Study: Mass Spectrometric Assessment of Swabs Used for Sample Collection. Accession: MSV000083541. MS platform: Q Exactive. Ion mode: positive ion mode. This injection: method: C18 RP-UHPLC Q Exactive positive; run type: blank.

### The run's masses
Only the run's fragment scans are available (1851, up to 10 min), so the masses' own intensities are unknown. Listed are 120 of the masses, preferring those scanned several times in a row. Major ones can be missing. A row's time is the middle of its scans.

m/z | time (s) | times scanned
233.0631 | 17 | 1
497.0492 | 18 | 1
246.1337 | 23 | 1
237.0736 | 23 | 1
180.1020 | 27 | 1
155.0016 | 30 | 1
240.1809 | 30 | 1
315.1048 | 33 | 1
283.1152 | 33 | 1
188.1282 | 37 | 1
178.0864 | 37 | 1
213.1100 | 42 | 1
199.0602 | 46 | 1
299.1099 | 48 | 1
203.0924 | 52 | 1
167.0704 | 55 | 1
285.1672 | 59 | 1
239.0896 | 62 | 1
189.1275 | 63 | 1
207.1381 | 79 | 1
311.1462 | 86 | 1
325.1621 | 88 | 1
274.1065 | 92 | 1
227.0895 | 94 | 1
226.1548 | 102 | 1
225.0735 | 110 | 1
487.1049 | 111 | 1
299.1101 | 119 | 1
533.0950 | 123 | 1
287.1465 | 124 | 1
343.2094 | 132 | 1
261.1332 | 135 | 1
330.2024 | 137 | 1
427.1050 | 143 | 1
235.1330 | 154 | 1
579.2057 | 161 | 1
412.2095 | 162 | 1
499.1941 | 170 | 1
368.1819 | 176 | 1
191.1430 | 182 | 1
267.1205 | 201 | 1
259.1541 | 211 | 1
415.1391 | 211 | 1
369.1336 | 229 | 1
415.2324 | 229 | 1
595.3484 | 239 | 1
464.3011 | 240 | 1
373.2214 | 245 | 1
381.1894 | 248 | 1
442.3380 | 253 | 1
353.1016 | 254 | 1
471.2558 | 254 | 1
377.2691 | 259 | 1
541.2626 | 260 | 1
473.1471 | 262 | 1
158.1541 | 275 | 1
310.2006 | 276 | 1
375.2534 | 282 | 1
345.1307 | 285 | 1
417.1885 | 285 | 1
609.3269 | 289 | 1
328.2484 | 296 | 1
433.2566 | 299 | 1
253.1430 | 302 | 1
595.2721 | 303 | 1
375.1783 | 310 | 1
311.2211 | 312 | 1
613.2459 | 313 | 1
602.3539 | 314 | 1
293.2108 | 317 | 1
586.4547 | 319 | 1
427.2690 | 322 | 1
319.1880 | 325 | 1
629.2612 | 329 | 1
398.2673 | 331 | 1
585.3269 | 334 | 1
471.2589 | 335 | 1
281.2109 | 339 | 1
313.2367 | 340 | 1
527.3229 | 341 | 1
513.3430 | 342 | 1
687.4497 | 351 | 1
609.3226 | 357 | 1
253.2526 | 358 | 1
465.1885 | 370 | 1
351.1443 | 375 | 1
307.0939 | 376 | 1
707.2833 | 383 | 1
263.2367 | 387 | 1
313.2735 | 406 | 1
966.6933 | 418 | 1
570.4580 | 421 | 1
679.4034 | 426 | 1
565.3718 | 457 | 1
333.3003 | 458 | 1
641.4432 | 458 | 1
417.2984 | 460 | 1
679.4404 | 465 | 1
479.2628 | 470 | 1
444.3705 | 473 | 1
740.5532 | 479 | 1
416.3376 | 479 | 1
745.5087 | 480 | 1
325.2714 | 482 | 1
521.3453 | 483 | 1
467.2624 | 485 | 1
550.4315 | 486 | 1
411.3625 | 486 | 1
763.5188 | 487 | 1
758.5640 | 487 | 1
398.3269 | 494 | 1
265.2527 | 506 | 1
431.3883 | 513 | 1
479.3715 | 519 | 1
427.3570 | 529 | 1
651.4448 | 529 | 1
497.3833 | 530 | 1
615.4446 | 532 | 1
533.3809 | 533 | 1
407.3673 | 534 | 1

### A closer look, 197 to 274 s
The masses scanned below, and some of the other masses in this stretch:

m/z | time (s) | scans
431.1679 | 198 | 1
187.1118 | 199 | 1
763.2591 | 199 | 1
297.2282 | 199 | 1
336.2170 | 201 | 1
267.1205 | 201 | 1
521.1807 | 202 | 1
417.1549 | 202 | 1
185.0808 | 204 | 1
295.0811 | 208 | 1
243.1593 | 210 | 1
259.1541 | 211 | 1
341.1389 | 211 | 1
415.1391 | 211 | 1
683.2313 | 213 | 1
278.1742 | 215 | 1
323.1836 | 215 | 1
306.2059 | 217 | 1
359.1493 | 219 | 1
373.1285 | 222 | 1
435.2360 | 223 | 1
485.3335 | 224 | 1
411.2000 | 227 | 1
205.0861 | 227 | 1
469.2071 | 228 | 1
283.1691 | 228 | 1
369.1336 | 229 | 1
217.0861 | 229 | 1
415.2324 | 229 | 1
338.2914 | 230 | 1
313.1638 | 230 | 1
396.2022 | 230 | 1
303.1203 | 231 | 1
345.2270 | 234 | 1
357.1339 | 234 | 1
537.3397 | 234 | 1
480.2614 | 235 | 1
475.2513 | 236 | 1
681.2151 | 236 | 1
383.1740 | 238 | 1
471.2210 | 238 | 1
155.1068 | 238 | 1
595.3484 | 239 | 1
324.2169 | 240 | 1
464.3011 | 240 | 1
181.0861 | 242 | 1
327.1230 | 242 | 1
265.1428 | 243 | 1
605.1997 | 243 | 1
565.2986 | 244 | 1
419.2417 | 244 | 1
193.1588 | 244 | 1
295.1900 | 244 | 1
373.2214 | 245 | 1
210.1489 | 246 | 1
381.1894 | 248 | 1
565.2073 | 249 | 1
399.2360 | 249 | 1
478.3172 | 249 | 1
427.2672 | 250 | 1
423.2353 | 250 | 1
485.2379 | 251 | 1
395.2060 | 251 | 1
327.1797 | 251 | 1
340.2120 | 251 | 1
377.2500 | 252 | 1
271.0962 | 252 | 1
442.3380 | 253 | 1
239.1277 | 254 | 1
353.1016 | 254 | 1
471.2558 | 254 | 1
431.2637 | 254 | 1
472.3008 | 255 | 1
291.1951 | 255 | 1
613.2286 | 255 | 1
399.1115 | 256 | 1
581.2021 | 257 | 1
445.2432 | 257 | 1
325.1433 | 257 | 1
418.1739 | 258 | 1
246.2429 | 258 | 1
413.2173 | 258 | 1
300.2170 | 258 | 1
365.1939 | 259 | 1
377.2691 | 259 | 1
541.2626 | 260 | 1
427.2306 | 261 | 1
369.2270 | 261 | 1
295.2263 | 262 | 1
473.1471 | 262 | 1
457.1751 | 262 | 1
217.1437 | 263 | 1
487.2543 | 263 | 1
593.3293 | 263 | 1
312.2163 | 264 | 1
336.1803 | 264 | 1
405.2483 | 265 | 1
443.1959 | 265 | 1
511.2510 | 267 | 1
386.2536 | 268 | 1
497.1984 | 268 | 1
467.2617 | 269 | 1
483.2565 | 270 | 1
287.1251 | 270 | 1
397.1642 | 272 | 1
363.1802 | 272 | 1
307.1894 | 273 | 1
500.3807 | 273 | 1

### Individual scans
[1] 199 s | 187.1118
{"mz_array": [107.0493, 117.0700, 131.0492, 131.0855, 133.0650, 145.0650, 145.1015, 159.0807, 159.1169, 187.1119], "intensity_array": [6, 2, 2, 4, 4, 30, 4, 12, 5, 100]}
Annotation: Ion formula C13H15O+; adduct and structure open.
Peak assignments: m/z 107.0493 C7H7O+; m/z 117.0700 C9H9+; m/z 131.0492 C9H7O+; m/z 131.0855 C10H11+; m/z 133.0650 C9H9O+; m/z 145.0650 C10H9O+; m/z 145.1015 C11H13+; m/z 159.0807 C11H11O+; m/z 159.1169 C12H15+; m/z 187.1119 precursor

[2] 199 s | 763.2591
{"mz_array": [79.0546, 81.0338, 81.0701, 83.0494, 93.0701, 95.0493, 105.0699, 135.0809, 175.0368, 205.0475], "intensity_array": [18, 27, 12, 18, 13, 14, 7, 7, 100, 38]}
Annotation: Small ions: 135.0809 C9H11O+, 105.0699 C8H9+, 95.0493 C6H7O+, 93.0701 C7H9+, 83.0494 C5H7O+, 81.0701 C6H9+, 81.0338 C5H5O+, 79.0546 C6H7+.

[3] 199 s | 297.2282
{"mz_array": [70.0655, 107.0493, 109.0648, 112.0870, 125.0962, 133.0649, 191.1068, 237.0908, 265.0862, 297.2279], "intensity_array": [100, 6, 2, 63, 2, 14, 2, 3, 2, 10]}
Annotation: Formula C15H28N4O2 ([M+H]+), rings plus double bonds: 4. No structure assigned.
Peak assignments: m/z 70.0655 C4H8N+; m/z 107.0493 C7H7O+; m/z 112.0870 C5H10N3+; m/z 133.0649 C9H9O+; m/z 297.2279 precursor

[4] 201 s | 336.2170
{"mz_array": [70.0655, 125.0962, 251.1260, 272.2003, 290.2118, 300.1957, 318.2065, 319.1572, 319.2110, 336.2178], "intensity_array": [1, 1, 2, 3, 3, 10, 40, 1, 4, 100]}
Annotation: C19H30NO4+; most likely C19H29NO4 as [M+H]+. No structure assigned.
Chance of each structure for C19H29NO4 [M+H]+: Cinnabaramide A, CCCCCCC1C(=O)NC2(C(O)C3C=CCCC3)C(=O)OC12C, p=0.28; not listed, p=0.72
Peak assignments: m/z 272.2003 C18H26NO+; m/z 290.2118 C18H28NO2+; m/z 300.1957 C19H26NO2+; m/z 318.2065 C19H28NO3+; m/z 336.2178 precursor

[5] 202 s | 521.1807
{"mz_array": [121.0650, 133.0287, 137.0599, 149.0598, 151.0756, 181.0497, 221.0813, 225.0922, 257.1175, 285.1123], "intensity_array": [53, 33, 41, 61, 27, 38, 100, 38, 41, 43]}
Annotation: Tentative formulas, best first: C29H29O9+, score 0.75. If C29H29O9+: fragment formulas: 285.1123 C17H17O4+, 257.1175 C16H17O3+, 225.0922 C15H13O2+, 221.0813 C12H13O4+, 181.0497 C9H9O4+, 151.0756 C9H11O2+, 149.0598 C9H9O2+, 137.0599 C8H9O2+, 133.0287 C8H5O2+, 121.0650 C8H9O+.

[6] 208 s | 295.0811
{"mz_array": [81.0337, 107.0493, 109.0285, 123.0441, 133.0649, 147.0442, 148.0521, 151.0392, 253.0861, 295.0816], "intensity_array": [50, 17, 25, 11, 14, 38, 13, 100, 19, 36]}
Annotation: Best ion formula, uncertain: C14H15O7+.
Peak assignments: m/z 81.0337 C5H5O+; m/z 107.0493 C7H7O+; m/z 109.0285 C6H5O2+; m/z 123.0441 C7H7O2+; m/z 133.0649 C9H9O+; m/z 147.0442 C9H7O2+; m/z 148.0521 C9H8O2+•; m/z 151.0392 C8H7O3+; m/z 295.0816 precursor

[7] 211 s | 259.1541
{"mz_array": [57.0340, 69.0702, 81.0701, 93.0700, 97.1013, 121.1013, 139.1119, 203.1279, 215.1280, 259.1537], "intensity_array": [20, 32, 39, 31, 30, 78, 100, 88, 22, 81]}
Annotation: Best ion formula, uncertain: C13H23O5+.
Chance of each structure for C13H22O5 [M+H]+: 10-(oxiran-2-ylmethoxy)-10-oxodecanoic acid, O=C(O)CCCCCCCCC(=O)OCC1CO1, p=0.25; not listed, p=0.75
Peak assignments: m/z 57.0340 C3H5O+; m/z 69.0702 C5H9+; m/z 81.0701 C6H9+; m/z 93.0700 C7H9+; m/z 97.1013 C7H13+; m/z 139.1119 C9H15O+; m/z 203.1279 C10H19O4+; m/z 215.1280 C11H19O4+; m/z 259.1537 precursor

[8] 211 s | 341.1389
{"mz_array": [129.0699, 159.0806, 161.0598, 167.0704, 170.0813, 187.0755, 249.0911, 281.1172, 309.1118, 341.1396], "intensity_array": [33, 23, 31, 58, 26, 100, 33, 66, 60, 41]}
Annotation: Ion formula C20H21O5+; adduct and structure open.
Peak assignments: m/z 129.0699 C10H9+; m/z 159.0806 C11H11O+; m/z 161.0598 C10H9O2+; m/z 167.0704 C9H11O3+; m/z 187.0755 C12H11O2+; m/z 249.0911 C17H13O2+; m/z 281.1172 C18H17O3+; m/z 309.1118 C19H17O4+; m/z 341.1396 precursor

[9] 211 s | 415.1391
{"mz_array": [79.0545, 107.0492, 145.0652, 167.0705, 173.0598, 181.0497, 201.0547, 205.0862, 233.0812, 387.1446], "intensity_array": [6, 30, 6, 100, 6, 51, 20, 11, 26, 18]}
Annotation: Ion formula C22H23O8+; adduct and structure open.
Chance of each structure: COc1cc(C=C(C=O)C(C=O)=Cc2cc(OC)c(O)c(OC)c2)cc(OC)c1O as [M+H]+, p=0.19; C=C(C(=O)c1cc(OC)c(O)c(OC)c1)C(CO)C(=O)c1cc(OC)c(O)c(OC)c1 as [M+H-H2O]+, p=0.07; COc1cc(C2OC(=O)C3C(c4cc(OC)c(O)c(OC)c4)OCC23)cc(OC)c1O as [M+H-H2O]+ (in silico), p=0.04; not listed, p=0.70
Peak assignments: m/z 79.0545 C6H7+; m/z 107.0492 C7H7O+; m/z 145.0652 C10H9O+; m/z 167.0705 C9H11O3+; m/z 173.0598 C11H9O2+; m/z 181.0497 C9H9O4+; m/z 201.0547 C12H9O3+; m/z 205.0862 C12H13O3+; m/z 233.0812 C13H13O4+; m/z 387.1446 C21H23O7+

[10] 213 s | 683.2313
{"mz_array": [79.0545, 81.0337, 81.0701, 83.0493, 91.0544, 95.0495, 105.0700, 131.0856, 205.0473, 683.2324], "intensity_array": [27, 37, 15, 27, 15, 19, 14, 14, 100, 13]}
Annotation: Tentative formulas, best first: C33H40NaO14+, score 0.17. Small ions: 131.0856 C10H11+, 105.0700 C8H9+, 95.0495 C6H7O+, 91.0544 C7H7+, 83.0493 C5H7O+, 81.0701 C6H9+, 81.0337 C5H5O+, 79.0545 C6H7+.

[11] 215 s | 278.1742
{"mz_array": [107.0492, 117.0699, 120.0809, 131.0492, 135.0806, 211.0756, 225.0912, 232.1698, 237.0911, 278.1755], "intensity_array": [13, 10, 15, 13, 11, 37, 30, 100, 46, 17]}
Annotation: C16H24NO3+; most likely C16H23NO3 as [M+H]+. No structure assigned. Likely class: Carboxylic acids and derivatives.
Peak assignments: m/z 107.0492 C7H7O+; m/z 117.0699 C9H9+; m/z 120.0809 C8H10N+; m/z 131.0492 C9H7O+; m/z 135.0806 C9H11O+; m/z 232.1698 C15H22NO+; m/z 278.1755 precursor

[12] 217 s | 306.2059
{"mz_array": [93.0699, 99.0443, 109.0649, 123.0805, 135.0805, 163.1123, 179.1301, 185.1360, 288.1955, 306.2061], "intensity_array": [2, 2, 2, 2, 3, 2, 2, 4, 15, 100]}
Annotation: Ion formula C18H28NO3+; adduct and structure open.
Peak assignments: m/z 93.0699 C7H9+; m/z 99.0443 C5H7O2+; m/z 109.0649 C7H9O+; m/z 123.0805 C8H11O+; m/z 135.0805 C9H11O+; m/z 163.1123 C11H15O+; m/z 179.1301 C11H17NO+•; m/z 288.1955 C18H26NO2+; m/z 306.2061 precursor

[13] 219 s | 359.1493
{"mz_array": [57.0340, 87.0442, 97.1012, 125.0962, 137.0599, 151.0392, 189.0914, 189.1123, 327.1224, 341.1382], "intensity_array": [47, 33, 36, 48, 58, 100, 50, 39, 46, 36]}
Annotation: Ion formula C20H23O6+; adduct and structure open.
Chance of each structure: COc1cc(C(O)C(CO)Oc2ccc(C=CCO)cc2OC)ccc1O as [M+H-H2O]+, p=0.21; COc1cc(C(=O)C(C)C(C)C(=O)c2ccc(O)c(OC)c2)ccc1O as [M+H]+, p=0.09; not listed, p=0.70
Peak assignments: m/z 57.0340 C3H5O+; m/z 87.0442 C4H7O2+; m/z 97.1012 C7H13+; m/z 137.0599 C8H9O2+; m/z 151.0392 C8H7O3+; m/z 189.0914 C12H13O2+; m/z 189.1123 C9H17O4+; m/z 327.1224 C19H19O5+; m/z 341.1382 C20H21O5+

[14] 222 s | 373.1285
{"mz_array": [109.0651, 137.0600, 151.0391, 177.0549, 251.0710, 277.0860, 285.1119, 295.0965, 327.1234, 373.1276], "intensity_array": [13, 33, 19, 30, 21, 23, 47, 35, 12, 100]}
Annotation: Ion formula C20H21O7+; adduct and structure open.
Peak assignments: m/z 109.0651 C7H9O+; m/z 137.0600 C8H9O2+; m/z 151.0391 C8H7O3+; m/z 177.0549 C10H9O3+; m/z 251.0710 C16H11O3+; m/z 277.0860 C18H13O3+; m/z 285.1119 C17H17O4+; m/z 295.0965 C18H15O4+; m/z 327.1234 C19H19O5+; m/z 373.1276 precursor

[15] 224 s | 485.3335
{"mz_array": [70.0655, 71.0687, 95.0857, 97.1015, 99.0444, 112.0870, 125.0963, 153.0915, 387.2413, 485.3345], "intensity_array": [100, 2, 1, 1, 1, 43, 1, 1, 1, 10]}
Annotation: Tentative formulas, best first: C24H45N4O6+, score 0.26. Small ions: 112.0870 C5H10N3+, 70.0655 C4H8N+.

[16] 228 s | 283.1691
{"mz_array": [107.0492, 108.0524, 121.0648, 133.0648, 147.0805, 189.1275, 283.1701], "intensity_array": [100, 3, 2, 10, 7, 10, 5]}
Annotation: Ion formula C19H23O2+; adduct and structure open.
Peak assignments: m/z 107.0492 C7H7O+; m/z 133.0648 C9H9O+; m/z 147.0805 C10H11O+; m/z 189.1275 C13H17O+; m/z 283.1701 precursor

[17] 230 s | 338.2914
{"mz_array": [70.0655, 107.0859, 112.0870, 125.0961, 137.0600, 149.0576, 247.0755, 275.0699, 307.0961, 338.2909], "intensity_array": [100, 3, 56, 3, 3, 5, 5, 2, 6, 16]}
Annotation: Tentative formulas, best first: C18H36N5O+, score 0.29. Small ions: 112.0870 C5H10N3+, 70.0655 C4H8N+.

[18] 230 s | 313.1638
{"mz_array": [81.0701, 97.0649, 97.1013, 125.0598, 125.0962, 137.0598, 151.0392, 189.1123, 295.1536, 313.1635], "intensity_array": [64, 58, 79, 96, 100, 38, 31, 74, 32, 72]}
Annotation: Level 4: C16H25O6+.
Peak assignments: m/z 81.0701 C6H9+; m/z 97.0649 C6H9O+; m/z 97.1013 C7H13+; m/z 125.0598 C7H9O2+; m/z 137.0598 C8H9O2+; m/z 151.0392 C8H7O3+; m/z 189.1123 C9H17O4+; m/z 295.1536 C16H23O5+; m/z 313.1635 precursor

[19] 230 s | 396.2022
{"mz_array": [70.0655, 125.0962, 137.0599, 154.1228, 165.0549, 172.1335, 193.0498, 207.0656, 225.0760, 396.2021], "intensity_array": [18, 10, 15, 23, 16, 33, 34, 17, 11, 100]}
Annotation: Level 4: C20H29NO7 | [M+H]+.
Peak assignments: m/z 70.0655 C4H8N+; m/z 137.0599 C8H9O2+; m/z 154.1228 C9H16NO+; m/z 165.0549 C9H9O3+; m/z 172.1335 C9H18NO2+; m/z 193.0498 C10H9O4+; m/z 207.0656 C11H11O4+; m/z 225.0760 C11H13O5+; m/z 396.2021 precursor

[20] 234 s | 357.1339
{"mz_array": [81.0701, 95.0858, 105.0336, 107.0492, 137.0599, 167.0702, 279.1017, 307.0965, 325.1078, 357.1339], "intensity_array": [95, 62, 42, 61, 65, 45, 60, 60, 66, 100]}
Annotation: Precursor ion composition C20H21O6+; no structure assigned.
Peak assignments: m/z 81.0701 C6H9+; m/z 95.0858 C7H11+; m/z 105.0336 C7H5O+; m/z 107.0492 C7H7O+; m/z 137.0599 C8H9O2+; m/z 167.0702 C9H11O3+; m/z 279.1017 C18H15O3+; m/z 307.0965 C19H15O4+; m/z 325.1078 C19H17O5+; m/z 357.1339 precursor

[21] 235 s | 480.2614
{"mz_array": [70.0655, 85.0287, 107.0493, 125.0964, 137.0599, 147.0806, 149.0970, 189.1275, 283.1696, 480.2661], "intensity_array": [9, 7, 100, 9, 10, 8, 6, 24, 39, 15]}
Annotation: Ion formula C25H38NO8+; adduct and structure open.
Peak assignments: m/z 85.0287 C4H5O2+; m/z 107.0493 C7H7O+; m/z 137.0599 C8H9O2+; m/z 147.0806 C10H11O+; m/z 149.0970 C10H13O+; m/z 189.1275 C13H17O+; m/z 283.1696 C19H23O2+

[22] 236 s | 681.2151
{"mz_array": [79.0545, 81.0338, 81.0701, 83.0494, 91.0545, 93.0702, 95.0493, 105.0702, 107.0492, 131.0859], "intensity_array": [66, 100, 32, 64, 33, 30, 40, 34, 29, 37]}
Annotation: Tentative formulas, best first: C28H42O17P+, score 0.39; C33H38NaO14+, score 0.18; C35H37O14+, score 0.11. Small ions: 131.0859 C10H11+, 107.0492 C7H7O+, 105.0702 C8H9+, 95.0493 C6H7O+, 93.0702 C7H9+, 91.0545 C7H7+, 83.0494 C5H7O+, 81.0701 C6H9+, 81.0338 C5H5O+, 79.0545 C6H7+.

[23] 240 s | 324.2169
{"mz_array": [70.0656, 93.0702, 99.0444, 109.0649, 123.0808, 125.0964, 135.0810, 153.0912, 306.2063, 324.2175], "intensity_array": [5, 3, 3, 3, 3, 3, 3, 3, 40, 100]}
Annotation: Ion formula C18H30NO4+; adduct and structure open.
Peak assignments: m/z 70.0656 C4H8N+; m/z 93.0702 C7H9+; m/z 99.0444 C5H7O2+; m/z 109.0649 C7H9O+; m/z 123.0808 C8H11O+; m/z 135.0810 C9H11O+; m/z 153.0912 C9H13O2+; m/z 306.2063 C18H28NO3+; m/z 324.2175 precursor

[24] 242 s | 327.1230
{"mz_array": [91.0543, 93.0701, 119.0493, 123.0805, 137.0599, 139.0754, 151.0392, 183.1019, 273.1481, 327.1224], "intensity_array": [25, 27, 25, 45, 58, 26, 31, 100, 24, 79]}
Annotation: Tentative formulas, best first: C19H19O5+, score 0.87. If C19H19O5+: assigned product ions: 151.0392 C8H7O3+, 139.0754 C8H11O2+, 137.0599 C8H9O2+, 123.0805 C8H11O+, 119.0493 C8H7O+, 93.0701 C7H9+, 91.0543 C7H7+.

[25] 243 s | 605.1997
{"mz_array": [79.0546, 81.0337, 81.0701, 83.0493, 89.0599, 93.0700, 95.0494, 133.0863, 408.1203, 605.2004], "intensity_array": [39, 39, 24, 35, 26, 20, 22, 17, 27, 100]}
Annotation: Small ions: 133.0863 C6H13O3+, 95.0494 C6H7O+, 93.0700 C7H9+, 89.0599 C4H9O2+, 83.0493 C5H7O+, 81.0701 C6H9+, 81.0337 C5H5O+, 79.0546 C6H7+.

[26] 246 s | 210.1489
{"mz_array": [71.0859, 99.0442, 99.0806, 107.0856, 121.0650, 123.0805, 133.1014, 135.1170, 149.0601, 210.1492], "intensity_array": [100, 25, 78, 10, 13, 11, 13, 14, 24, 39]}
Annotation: Ion formula C12H20NO2+; adduct and structure open.
Peak assignments: m/z 71.0859 C5H11+; m/z 99.0442 C5H7O2+; m/z 99.0806 C6H11O+; m/z 107.0856 C8H11+; m/z 121.0650 C8H9O+; m/z 123.0805 C8H11O+; m/z 133.1014 C10H13+; m/z 135.1170 C10H15+; m/z 210.1492 precursor

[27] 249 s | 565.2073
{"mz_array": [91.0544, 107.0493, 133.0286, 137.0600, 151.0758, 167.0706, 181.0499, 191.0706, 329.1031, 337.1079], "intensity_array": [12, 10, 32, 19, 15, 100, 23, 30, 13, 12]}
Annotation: Ion formula C31H33O10+; adduct and structure open.
Peak assignments: m/z 91.0544 C7H7+; m/z 107.0493 C7H7O+; m/z 133.0286 C8H5O2+; m/z 137.0600 C8H9O2+; m/z 151.0758 C9H11O2+; m/z 167.0706 C9H11O3+; m/z 181.0499 C9H9O4+; m/z 191.0706 C11H11O3+; m/z 329.1031 C18H17O6+; m/z 337.1079 C20H17O5+

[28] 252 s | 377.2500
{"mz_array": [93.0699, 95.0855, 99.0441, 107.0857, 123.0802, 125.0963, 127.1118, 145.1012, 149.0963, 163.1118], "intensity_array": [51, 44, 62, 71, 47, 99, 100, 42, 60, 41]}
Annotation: Small ions: 163.1118 C11H15O+, 149.0963 C10H13O+, 145.1012 C11H13+, 127.1118 C8H15O+, 107.0857 C8H11+, 99.0441 C5H7O2+, 95.0855 C7H11+, 93.0699 C7H9+.

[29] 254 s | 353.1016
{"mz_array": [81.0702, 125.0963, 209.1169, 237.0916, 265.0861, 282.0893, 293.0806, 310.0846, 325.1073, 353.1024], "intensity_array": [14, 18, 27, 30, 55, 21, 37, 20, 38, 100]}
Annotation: C20H17O6+; most likely C20H16O6 as [M+H]+. No structure assigned.
Peak assignments: m/z 81.0702 C6H9+; m/z 237.0916 C16H13O2+; m/z 265.0861 C17H13O3+; m/z 282.0893 C17H14O4+•; m/z 293.0806 C18H13O4+; m/z 310.0846 C18H14O5+•; m/z 325.1073 C19H17O5+; m/z 353.1024 precursor

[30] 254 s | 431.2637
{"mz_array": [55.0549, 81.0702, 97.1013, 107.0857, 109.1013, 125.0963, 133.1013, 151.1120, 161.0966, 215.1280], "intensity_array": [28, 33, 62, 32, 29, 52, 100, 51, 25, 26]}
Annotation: C22H39O8+; most likely C22H38O8 as [M+H]+. No structure assigned.
Peak assignments: m/z 55.0549 C4H7+; m/z 81.0702 C6H9+; m/z 97.1013 C7H13+; m/z 107.0857 C8H11+; m/z 109.1013 C8H13+; m/z 133.1013 C10H13+; m/z 151.1120 C10H15O+; m/z 161.0966 C11H13O+; m/z 215.1280 C11H19O4+

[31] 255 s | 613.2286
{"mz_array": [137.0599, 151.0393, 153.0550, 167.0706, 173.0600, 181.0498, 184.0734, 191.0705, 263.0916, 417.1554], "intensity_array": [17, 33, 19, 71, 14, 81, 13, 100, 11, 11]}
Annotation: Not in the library, but it fragments like HDPP-syringaresinol (COc1cc(C(=O)C(CO)Oc2c(OC)cc(C3OCC4C(c5cc(OC)c(O)c(OC)c5)OCC34)cc2OC)cc(OC)c1O) offset by -30.0106 = -CH2O. So [M+H]+ of C32H36O12. The scaffold is a hypothesis.
Peak assignments: m/z 137.0599 C8H9O2+; m/z 151.0393 C8H7O3+; m/z 153.0550 C8H9O3+; m/z 167.0706 C9H11O3+; m/z 173.0600 C11H9O2+; m/z 181.0498 C9H9O4+; m/z 191.0705 C11H11O3+; m/z 263.0916 C14H15O5+; m/z 417.1554 C22H25O8+

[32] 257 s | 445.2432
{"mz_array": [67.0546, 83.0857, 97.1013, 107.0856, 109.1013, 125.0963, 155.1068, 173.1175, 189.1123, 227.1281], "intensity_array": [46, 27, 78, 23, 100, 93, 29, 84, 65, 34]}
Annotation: Best ion formula, uncertain: C22H37O9+.
Peak assignments: m/z 67.0546 C5H7+; m/z 83.0857 C6H11+; m/z 97.1013 C7H13+; m/z 107.0856 C8H11+; m/z 109.1013 C8H13+; m/z 155.1068 C9H15O2+; m/z 173.1175 C9H17O3+; m/z 189.1123 C9H17O4+; m/z 227.1281 C12H19O4+

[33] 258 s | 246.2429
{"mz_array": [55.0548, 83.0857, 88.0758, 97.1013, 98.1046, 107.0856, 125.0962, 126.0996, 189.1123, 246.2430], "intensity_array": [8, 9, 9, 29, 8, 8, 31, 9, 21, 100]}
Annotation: Ion formula C14H32NO2+; adduct and structure open.
Peak assignments: m/z 55.0548 C4H7+; m/z 83.0857 C6H11+; m/z 97.1013 C7H13+; m/z 107.0856 C8H11+; m/z 246.2430 precursor

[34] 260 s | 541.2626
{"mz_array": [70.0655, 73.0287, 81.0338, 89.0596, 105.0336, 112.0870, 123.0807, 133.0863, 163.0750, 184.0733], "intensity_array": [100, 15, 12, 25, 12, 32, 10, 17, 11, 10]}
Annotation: Small ions: 133.0863 C6H13O3+, 123.0807 C8H11O+, 112.0870 C5H10N3+, 89.0596 C4H9O2+, 81.0338 C5H5O+, 73.0287 C3H5O2+, 70.0655 C4H8N+.

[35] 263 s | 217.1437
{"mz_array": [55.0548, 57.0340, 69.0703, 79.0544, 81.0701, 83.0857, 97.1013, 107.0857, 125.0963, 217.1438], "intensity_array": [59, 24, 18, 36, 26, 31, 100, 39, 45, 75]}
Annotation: Ion formula C11H21O4+; adduct and structure open.
Peak assignments: m/z 55.0548 C4H7+; m/z 57.0340 C3H5O+; m/z 69.0703 C5H9+; m/z 79.0544 C6H7+; m/z 81.0701 C6H9+; m/z 83.0857 C6H11+; m/z 97.1013 C7H13+; m/z 107.0857 C8H11+; m/z 217.1438 precursor

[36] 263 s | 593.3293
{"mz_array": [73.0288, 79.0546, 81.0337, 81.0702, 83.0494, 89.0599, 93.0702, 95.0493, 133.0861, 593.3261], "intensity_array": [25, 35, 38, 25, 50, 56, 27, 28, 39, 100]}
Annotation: Small ions: 133.0861 C6H13O3+, 95.0493 C6H7O+, 93.0702 C7H9+, 89.0599 C4H9O2+, 83.0494 C5H7O+, 81.0702 C6H9+, 81.0337 C5H5O+, 79.0546 C6H7+, 73.0288 C3H5O2+.

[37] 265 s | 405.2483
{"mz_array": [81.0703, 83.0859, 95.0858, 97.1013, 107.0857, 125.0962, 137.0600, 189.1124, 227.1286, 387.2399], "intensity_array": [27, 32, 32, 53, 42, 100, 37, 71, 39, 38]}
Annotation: Best formula C20H36O8 as [M+H]+; not identified further.
Peak assignments: m/z 81.0703 C6H9+; m/z 83.0859 C6H11+; m/z 95.0858 C7H11+; m/z 97.1013 C7H13+; m/z 107.0857 C8H11+; m/z 137.0600 C8H9O2+; m/z 189.1124 C9H17O4+; m/z 227.1286 C12H19O4+; m/z 387.2399 C20H35O7+

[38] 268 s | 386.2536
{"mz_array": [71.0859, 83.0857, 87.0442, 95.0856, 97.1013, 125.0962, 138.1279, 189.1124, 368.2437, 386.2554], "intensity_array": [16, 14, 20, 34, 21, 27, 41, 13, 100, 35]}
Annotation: C20H36NO6+; most likely C20H35NO6 as [M+H]+. No structure assigned.
Peak assignments: m/z 71.0859 C5H11+; m/z 83.0857 C6H11+; m/z 87.0442 C4H7O2+; m/z 95.0856 C7H11+; m/z 97.1013 C7H13+; m/z 138.1279 C9H16N+; m/z 189.1124 C9H17O4+; m/z 368.2437 C20H34NO5+; m/z 386.2554 precursor

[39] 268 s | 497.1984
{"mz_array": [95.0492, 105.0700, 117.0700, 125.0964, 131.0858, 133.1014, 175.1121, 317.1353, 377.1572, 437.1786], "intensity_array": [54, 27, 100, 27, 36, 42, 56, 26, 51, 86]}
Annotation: Losses from the precursor: C2H4O2 to 437.1786, C6H12O6 to 317.1353. Small ions: 133.1014 C10H13+, 131.0858 C10H11+, 117.0700 C9H9+, 105.0700 C8H9+, 95.0492 C6H7O+.

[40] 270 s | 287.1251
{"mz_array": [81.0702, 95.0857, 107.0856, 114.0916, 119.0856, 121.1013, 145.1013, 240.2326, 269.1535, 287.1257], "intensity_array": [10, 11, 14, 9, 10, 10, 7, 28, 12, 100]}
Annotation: C15H20NaO4+; most likely C15H20O4 as [M+Na]+. No structure assigned.
Peak assignments: m/z 81.0702 C6H9+; m/z 95.0857 C7H11+; m/z 107.0856 C8H11+; m/z 119.0856 C9H11+; m/z 145.1013 C11H13+; m/z 287.1257 precursor

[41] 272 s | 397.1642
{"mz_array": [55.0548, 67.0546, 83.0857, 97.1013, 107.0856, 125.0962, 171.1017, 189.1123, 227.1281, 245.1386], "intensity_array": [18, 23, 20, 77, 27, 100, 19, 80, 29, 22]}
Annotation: Precursor ion composition C23H25O6+; no structure assigned.
Peak assignments: m/z 55.0548 C4H7+; m/z 67.0546 C5H7+; m/z 83.0857 C6H11+; m/z 97.1013 C7H13+; m/z 107.0856 C8H11+; m/z 171.1017 C9H15O3+; m/z 189.1123 C9H17O4+; m/z 227.1281 C12H19O4+

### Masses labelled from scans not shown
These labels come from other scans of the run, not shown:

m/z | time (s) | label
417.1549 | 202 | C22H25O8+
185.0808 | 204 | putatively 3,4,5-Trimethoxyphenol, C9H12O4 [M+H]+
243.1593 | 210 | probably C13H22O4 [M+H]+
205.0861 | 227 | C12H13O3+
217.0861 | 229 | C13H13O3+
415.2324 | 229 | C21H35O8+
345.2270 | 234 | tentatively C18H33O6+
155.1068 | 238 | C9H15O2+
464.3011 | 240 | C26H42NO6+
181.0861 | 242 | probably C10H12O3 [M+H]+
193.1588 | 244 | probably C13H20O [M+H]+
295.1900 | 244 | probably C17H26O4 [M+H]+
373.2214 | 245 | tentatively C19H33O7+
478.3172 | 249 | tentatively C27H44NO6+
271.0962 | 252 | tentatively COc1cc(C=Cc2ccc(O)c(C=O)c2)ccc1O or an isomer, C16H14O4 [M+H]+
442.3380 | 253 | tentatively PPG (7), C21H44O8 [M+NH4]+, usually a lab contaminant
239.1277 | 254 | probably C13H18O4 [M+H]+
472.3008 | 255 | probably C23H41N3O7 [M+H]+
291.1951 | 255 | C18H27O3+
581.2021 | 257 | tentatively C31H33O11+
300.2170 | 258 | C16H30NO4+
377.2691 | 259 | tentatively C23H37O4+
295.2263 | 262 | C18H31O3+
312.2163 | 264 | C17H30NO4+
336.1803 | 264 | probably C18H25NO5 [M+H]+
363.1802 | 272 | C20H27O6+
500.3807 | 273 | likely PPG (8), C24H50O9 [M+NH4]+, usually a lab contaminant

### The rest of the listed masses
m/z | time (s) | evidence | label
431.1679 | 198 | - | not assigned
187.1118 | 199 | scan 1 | C13H15O+
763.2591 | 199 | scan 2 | not assigned
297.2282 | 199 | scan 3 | probably C15H28N4O2 [M+H]+
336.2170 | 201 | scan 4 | probably C19H29NO4 [M+H]+
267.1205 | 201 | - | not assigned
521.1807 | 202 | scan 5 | not assigned
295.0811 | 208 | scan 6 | tentatively C14H15O7+
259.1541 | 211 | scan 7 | tentatively C13H23O5+
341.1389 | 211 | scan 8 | C20H21O5+
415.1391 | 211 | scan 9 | C22H23O8+
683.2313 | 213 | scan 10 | not assigned
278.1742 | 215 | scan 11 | probably C16H23NO3 [M+H]+
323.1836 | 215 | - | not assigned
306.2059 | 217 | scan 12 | C18H28NO3+
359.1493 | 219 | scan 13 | C20H23O6+
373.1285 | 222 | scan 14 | C20H21O7+
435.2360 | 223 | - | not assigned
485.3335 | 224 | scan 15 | not assigned
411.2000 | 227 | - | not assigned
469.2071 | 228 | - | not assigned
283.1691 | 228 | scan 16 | C19H23O2+
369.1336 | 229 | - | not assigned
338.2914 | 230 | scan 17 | not assigned
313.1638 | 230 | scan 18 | C16H25O6+
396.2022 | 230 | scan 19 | probably C20H29NO7 [M+H]+
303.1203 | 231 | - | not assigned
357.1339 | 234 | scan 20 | C20H21O6+
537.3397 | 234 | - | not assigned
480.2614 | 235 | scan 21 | C25H38NO8+
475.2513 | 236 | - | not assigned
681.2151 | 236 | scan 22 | not assigned
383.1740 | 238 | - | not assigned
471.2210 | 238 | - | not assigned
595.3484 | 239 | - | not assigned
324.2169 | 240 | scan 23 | C18H30NO4+
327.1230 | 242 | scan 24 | not assigned
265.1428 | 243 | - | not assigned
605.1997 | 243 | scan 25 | not assigned
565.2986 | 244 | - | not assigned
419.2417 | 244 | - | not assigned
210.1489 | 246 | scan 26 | C12H20NO2+
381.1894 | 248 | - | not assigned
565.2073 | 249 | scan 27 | C31H33O10+
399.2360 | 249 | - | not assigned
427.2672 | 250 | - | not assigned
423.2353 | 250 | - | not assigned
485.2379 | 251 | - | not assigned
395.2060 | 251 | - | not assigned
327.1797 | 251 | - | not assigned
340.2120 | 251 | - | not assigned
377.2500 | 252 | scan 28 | not assigned
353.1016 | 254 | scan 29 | probably C20H16O6 [M+H]+
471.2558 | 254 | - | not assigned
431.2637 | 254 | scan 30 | probably C22H38O8 [M+H]+
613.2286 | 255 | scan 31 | probably C32H36O12 [M+H]+
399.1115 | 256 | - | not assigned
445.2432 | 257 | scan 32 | tentatively C22H37O9+
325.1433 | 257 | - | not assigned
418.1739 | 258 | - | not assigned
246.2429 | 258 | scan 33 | C14H32NO2+
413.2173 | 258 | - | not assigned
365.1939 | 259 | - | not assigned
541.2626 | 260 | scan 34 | not assigned
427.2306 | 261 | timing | probably [M+Na]+ of the molecule that gives 405.2483 (C20H36O8)
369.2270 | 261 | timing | probably [M+H-2H2O]+ of the molecule that gives 405.2483 (C20H36O8)
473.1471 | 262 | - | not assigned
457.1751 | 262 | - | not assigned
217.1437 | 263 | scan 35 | C11H21O4+
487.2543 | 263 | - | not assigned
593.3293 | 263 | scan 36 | not assigned
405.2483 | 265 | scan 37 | probably C20H36O8 [M+H]+
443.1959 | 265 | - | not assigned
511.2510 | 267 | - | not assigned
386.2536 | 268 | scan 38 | probably C20H35NO6 [M+H]+
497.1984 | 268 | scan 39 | not assigned
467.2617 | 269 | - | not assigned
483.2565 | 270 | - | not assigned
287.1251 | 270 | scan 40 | probably C15H20O4 [M+Na]+
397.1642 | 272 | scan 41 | C23H25O6+
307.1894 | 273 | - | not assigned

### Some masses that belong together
- At 265 s, 3 masses probably come from one molecule, C20H36O8: 405.2483 [M+H]+, 427.2306 [M+Na]+ and 369.2270 [M+H-2H2O]+.